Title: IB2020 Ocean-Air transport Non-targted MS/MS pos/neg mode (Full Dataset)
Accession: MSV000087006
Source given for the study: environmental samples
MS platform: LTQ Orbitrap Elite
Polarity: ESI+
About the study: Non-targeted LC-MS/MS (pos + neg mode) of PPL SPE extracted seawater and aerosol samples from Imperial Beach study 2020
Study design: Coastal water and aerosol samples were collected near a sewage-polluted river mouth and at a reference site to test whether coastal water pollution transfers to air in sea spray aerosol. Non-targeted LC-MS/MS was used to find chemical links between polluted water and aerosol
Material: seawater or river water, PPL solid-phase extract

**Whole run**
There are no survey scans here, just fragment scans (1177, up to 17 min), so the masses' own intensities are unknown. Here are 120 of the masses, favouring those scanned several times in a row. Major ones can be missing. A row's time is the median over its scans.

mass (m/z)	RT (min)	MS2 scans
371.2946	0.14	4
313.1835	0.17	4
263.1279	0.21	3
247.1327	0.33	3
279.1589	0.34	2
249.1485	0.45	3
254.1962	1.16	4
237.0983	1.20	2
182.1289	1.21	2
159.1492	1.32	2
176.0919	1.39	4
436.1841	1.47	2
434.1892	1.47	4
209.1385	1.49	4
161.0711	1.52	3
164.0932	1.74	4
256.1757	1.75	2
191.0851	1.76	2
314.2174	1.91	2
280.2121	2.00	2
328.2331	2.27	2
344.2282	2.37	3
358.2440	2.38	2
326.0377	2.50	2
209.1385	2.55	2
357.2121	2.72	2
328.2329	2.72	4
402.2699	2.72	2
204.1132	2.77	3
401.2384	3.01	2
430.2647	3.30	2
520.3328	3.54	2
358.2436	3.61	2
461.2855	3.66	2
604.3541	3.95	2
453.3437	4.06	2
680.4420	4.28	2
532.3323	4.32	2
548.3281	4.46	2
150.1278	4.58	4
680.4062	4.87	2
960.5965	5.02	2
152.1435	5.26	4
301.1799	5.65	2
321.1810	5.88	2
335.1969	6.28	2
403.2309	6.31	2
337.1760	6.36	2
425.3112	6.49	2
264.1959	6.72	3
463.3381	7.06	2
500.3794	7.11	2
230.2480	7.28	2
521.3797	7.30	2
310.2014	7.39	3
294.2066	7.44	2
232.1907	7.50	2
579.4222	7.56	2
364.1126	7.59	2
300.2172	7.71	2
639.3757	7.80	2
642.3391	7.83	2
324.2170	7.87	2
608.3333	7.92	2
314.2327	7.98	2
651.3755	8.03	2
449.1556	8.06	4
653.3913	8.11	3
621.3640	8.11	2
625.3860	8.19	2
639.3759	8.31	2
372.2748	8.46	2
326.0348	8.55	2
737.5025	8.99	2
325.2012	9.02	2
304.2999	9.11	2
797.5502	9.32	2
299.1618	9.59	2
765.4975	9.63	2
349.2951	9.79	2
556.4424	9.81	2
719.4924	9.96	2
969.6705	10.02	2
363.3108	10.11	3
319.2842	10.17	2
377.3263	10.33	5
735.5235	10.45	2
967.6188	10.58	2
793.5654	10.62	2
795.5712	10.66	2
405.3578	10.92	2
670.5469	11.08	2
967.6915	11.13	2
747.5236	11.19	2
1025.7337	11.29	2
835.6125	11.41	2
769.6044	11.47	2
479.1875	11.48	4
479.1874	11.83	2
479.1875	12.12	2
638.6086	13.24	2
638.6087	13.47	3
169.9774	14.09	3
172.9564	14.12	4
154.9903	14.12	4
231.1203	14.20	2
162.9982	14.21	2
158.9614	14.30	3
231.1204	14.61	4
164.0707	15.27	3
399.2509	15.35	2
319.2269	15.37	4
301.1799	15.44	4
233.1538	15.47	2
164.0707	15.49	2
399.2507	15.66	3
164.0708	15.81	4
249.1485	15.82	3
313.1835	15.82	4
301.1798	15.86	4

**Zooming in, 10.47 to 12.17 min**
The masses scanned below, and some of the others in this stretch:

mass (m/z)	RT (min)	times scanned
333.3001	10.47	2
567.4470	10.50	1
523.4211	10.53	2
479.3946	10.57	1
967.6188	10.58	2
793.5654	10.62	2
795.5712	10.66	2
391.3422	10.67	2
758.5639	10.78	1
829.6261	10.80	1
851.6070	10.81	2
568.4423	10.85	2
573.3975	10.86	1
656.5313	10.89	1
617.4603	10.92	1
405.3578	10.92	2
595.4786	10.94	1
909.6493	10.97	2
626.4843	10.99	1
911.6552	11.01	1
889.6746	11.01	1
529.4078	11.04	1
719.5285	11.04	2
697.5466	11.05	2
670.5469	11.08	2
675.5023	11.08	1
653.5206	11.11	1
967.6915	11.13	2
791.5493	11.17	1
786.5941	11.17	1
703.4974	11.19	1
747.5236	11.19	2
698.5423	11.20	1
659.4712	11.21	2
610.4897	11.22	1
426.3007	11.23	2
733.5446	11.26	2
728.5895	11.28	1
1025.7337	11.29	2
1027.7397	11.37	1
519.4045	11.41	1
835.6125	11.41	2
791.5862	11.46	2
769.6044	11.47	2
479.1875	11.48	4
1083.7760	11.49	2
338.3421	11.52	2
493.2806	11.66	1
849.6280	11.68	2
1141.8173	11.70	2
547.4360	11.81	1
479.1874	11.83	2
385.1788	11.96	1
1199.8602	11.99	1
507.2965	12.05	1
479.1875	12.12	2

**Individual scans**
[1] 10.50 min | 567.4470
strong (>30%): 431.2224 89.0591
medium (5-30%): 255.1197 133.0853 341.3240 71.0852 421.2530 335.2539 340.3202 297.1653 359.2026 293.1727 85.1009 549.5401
Tentative composition C30H63O9+.

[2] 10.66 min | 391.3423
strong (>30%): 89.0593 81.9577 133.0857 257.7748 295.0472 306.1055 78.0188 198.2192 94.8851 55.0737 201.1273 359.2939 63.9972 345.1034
The ion is C22H47O5+. A better scan would help confirm this.

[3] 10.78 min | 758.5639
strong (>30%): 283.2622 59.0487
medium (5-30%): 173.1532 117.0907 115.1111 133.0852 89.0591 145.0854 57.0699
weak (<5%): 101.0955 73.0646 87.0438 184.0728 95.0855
Tentatively CCCCCCCCCCCCCCCC(=O)OCCOCCOCCOCCOCCOCCOCCOCCOCCOCCOCCO or a related isomer (C38H76O13, [M+NH4]+). A better scan would help confirm this.
Fragment ions: 57.0699: C4H9+ | 59.0487: C3H7O+ | 89.0591: C4H9O2+ | 101.0955: C6H13O+ | 115.1111: C7H15O+ | 117.0907: C6H13O2+ | 133.0852: C6H13O3+ | 145.0854: C7H13O3+ | 173.1532: C10H21O2+ | 283.2622: C18H35O2+

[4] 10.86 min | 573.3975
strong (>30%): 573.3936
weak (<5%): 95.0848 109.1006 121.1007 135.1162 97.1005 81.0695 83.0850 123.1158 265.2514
C29H58NaO9+; most likely C29H58O9 as [M+Na]+. No structure assigned. This ion alone may not settle the call.
Fragment ions: 81.0695: C6H9+ | 83.0850: C6H11+ | 95.0848: C7H11+ | 97.1005: C7H13+ | 109.1006: C8H13+ | 121.1007: C9H13+ | 123.1158: C9H15+ | 135.1162: C10H15+ | 265.2514: C18H33O+ | 573.3936: C29H58NaO9+ (precursor)

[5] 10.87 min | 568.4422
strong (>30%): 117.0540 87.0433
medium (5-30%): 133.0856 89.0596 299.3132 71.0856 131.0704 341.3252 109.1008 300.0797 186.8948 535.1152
Comes out with scan 4, and together they fit one molecule, C29H58O9, as [M+Na]+ there and [M+NH4]+ here. The ion is then C29H62NO9+.
Fragment ions: 71.0856: C5H11+ | 87.0433: C4H7O2+ | 89.0596: C4H9O2+ | 109.1008: C8H13+ | 117.0540: C5H9O3+ | 131.0704: C6H11O3+ | 133.0856: C6H13O3+

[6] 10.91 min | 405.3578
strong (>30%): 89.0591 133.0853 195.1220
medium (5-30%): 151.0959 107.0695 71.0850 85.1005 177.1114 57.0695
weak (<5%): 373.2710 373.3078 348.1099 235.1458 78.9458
Tentatively 2-[2-[2-(2-pentadecoxyethoxy)ethoxy]ethoxy]ethanol, CCCCCCCCCCCCCCCOCCOCCOCCOCCO or a related isomer (C23H48O5, [M+H]+). Likely class: Organooxygen compounds.
Fragment ions: 57.0695: C4H9+ | 71.0850: C5H11+ | 85.1005: C6H13+ | 107.0695: C4H11O3+ | 151.0959: C6H15O4+ | 195.1220: C8H19O5+

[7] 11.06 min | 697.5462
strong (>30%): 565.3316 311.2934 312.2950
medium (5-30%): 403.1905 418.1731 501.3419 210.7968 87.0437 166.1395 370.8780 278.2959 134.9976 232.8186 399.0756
Tentative composition C37H77O11+. This ion alone may not settle the call.

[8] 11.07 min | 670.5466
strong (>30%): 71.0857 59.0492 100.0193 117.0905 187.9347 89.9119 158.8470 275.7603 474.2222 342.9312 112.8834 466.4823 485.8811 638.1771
The ion is C35H76NO10+. A better scan would help confirm this.

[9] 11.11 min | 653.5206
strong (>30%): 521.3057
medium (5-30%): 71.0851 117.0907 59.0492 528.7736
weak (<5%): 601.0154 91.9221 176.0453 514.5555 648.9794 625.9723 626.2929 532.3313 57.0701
Tentative composition C35H73O10+. A better scan would help confirm this.

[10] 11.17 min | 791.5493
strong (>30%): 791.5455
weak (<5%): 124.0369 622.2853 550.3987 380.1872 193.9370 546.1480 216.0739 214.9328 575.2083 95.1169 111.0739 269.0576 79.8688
The ion is C40H80NaO13+. This ion alone may not settle the call.

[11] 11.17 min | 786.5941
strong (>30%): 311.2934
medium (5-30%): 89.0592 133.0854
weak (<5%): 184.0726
Tentatively CCCCCCCCCCCCCCCCCC(=O)OCCOCCOCCOCCOCCOCCOCCOCCOCCOCCOCCO or a related isomer (C40H80O13, [M+NH4]+). Likely class: Fatty Acyls.
Fragment ions: 89.0592: C4H9O2+ | 133.0854: C6H13O3+ | 311.2934: C20H39O2+

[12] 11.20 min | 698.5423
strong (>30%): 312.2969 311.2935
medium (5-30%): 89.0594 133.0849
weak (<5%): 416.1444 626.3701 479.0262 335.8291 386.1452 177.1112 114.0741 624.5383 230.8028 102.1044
The ion is C36H76NO11+. A better scan would help confirm this. Some main peaks are unassigned, so the spectrum may be mixed.

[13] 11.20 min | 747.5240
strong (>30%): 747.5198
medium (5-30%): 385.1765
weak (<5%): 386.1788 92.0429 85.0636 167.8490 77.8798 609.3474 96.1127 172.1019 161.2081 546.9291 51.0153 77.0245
Tentative composition C38H76NaO12+. This ion alone may not settle the call.

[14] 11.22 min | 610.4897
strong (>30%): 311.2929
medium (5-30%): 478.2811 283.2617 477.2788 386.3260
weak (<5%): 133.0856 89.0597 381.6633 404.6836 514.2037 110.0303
C32H68NO9+; most likely C32H64O9 as [M+NH4]+. No structure assigned.
Candidates for C32H64O9 [M+NH4]+, with the chance of each: CCCCCCCCCCCCCCCCCC(=O)OCCOCCOCCOCCOCCOCCOCCO (0.46) | none of these (0.54)
Fragment ions: 283.2617: C18H35O2+ | 311.2929: C20H39O2+

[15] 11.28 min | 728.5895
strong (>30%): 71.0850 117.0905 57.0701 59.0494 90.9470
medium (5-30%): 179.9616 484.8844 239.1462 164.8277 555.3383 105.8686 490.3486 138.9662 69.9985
C38H82NO11+; most likely C38H78O11 as [M+NH4]+. No structure assigned. Likely class: Organooxygen compounds. A better scan would help confirm this.
Candidates for C38H78O11 [M+NH4]+, with the chance of each: CCCCCCCCOC(C)COC(C)COC(C)COC(C)COC(C)COC(C)COC(C)COC(C)COC(C)COC(C)CO (0.11) | CCCCCCCCOCC(C)OCC(C)OCC(C)OCC(C)OCC(C)OCC(C)OCC(C)OCC(C)OCC(C)OCC(C)O (in silico) (0.07) | none of these (0.82)
Fragment ions: 57.0701: C4H9+ | 59.0494: C3H7O+ | 71.0850: C5H11+ | 117.0905: C6H13O2+

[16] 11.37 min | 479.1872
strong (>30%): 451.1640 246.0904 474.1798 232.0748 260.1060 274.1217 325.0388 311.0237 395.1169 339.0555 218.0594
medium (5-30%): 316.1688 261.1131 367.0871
Unassigned.

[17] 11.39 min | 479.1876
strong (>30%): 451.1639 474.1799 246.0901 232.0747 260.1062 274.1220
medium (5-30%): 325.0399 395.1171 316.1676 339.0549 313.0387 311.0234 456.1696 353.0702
Not annotated.

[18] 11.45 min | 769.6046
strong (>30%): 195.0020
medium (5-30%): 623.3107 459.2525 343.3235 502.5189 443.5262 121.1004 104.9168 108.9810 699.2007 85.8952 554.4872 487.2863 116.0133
Fragments with one fitting formula: 121.1004 C9H13+.

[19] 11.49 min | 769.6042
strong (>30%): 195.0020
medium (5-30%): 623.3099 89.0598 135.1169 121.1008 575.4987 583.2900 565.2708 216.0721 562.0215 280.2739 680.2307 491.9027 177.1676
Fragments with one fitting formula: 121.1008 C9H13+, 89.0598 C4H9O2+.

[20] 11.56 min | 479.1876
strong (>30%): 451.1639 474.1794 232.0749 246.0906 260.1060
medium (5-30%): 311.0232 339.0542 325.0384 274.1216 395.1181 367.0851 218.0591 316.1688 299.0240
Unassigned.

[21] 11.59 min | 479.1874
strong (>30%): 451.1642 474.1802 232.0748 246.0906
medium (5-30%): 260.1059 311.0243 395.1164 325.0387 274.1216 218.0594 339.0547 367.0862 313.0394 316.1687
Not annotated.

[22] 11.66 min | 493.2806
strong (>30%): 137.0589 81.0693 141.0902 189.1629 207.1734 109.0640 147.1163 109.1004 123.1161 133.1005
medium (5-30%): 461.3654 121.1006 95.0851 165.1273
Tentative composition C27H41O8+. A better scan would help confirm this.
Fragment ions: 81.0693: C6H9+ | 95.0851: C7H11+ | 109.0640: C7H9O+ | 109.1004: C8H13+ | 121.1006: C9H13+ | 123.1161: C9H15+ | 133.1005: C10H13+ | 137.0589: C8H9O2+ | 141.0902: C8H13O2+ | 147.1163: C11H15+ | 165.1273: C11H17O+ | 189.1629: C14H21+ | 207.1734: C14H23O+

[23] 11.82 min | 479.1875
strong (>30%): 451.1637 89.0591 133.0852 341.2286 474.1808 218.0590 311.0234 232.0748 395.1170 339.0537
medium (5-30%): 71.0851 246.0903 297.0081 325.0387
Fragments with one fitting formula: 133.0852 C6H13O3+, 89.0591 C4H9O2+, 71.0851 C5H11+. Often a marker: 133.0852 (polyethylene glycol unit), 89.0591 (polyethylene glycol unit); isomers are possible.

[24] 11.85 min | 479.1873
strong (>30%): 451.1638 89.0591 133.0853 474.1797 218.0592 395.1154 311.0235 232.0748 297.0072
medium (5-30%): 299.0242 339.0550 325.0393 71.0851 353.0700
Fragments with one fitting formula: 133.0853 C6H13O3+, 89.0591 C4H9O2+, 71.0851 C5H11+. Often a marker: 133.0853 (polyethylene glycol unit), 89.0591 (polyethylene glycol unit); isomers are possible.

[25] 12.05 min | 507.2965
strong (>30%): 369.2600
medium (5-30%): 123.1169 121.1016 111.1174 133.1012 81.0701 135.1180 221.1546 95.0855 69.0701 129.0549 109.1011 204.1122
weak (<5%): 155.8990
Fragments with one fitting formula: 109.1011 C8H13+, 95.0855 C7H11+, 69.0701 C5H9+.

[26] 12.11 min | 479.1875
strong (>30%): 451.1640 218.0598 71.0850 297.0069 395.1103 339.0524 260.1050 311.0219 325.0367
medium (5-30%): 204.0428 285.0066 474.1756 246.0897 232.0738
Fragments with one fitting formula: 71.0850 C5H11+.

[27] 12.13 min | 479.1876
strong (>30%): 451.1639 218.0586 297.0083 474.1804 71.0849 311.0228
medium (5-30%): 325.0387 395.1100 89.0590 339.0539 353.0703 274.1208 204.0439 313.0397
Fragments with one fitting formula: 89.0590 C4H9O2+, 71.0849 C5H11+. Often a marker: 89.0590 (polyethylene glycol unit); isomers are possible.

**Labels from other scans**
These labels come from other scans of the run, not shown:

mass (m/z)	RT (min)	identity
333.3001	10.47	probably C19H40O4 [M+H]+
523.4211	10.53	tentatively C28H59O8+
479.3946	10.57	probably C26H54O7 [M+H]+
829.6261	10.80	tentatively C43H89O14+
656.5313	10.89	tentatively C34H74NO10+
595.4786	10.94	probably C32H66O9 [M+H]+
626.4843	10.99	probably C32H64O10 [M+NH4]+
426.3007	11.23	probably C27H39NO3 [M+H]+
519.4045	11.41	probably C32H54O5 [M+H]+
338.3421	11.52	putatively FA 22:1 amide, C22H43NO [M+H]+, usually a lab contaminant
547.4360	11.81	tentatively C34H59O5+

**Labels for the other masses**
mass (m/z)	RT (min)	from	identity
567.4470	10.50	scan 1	tentatively C30H63O9+
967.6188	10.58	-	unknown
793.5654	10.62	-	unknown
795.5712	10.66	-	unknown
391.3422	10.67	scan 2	probably C22H47O5+
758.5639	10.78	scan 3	tentatively CCCCCCCCCCCCCCCC(=O)OCCOCCOCCOCCOCCOCCOCCOCCOCCOCCOCCO or an isomer, C38H76O13 [M+NH4]+, usually a lab contaminant
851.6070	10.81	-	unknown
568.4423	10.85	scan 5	probably C29H58O9 [M+NH4]+
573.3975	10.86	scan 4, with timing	probably [M+Na]+ of the molecule that gives 568.4423 (C29H58O9)
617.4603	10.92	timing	probably [M+Na]+ of the molecule that gives 595.4786 (C32H66O9)
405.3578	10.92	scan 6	tentatively 2-[2-[2-(2-pentadecoxyethoxy)ethoxy]ethoxy]ethanol or an isomer, C23H48O5 [M+H]+, usually a lab contaminant
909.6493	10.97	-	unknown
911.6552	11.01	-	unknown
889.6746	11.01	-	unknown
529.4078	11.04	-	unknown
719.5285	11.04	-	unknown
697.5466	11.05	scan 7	tentatively C37H77O11+
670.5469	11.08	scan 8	probably C35H76NO10+
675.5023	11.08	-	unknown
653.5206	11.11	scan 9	tentatively C35H73O10+
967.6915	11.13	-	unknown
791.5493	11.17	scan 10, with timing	probably [M+Na]+ of the molecule that gives 786.5941 (C40H80O13), usually a lab contaminant
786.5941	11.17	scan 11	tentatively CCCCCCCCCCCCCCCCCC(=O)OCCOCCOCCOCCOCCOCCOCCOCCOCCOCCOCCO or an isomer, C40H80O13 [M+NH4]+, usually a lab contaminant
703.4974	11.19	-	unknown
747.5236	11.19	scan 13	tentatively C38H76NaO12+
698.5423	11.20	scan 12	probably C36H76NO11+ (the spectrum may be mixed)
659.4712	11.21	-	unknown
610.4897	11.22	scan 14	probably C32H64O9 [M+NH4]+
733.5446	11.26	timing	probably [M+Na]+ of the molecule that gives 728.5895 (C38H78O11)
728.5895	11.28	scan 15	probably C38H78O11 [M+NH4]+
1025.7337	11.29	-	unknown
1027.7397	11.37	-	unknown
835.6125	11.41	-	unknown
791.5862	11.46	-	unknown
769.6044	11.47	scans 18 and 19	unknown
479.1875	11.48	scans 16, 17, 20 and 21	unknown
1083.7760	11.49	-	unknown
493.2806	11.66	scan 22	tentatively C27H41O8+
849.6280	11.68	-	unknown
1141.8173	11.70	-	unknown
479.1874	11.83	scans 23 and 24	unknown
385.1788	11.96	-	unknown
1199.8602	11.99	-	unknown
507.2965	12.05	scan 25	unknown
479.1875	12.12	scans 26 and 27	unknown

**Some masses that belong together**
- At 10.85 min, 2 masses probably come from one molecule, C29H58O9: 568.4423 [M+NH4]+ and 573.3975 [M+Na]+.
- At 10.94 min, 2 masses probably come from one molecule, C32H66O9: 595.4786 [M+H]+ and 617.4603 [M+Na]+.
- At 11.17 min, 2 masses probably come from one molecule, tentatively CCCCCCCCCCCCCCCCCC(=O)OCCOCCOCCOCCOCCOCCOCCOCCOCCOCCOCCO or an isomer (C40H80O13), usually a lab contaminant: 786.5941 [M+NH4]+ and 791.5493 [M+Na]+.
- At 11.28 min, 2 masses probably come from one molecule, C38H78O11: 728.5895 [M+NH4]+ and 733.5446 [M+Na]+.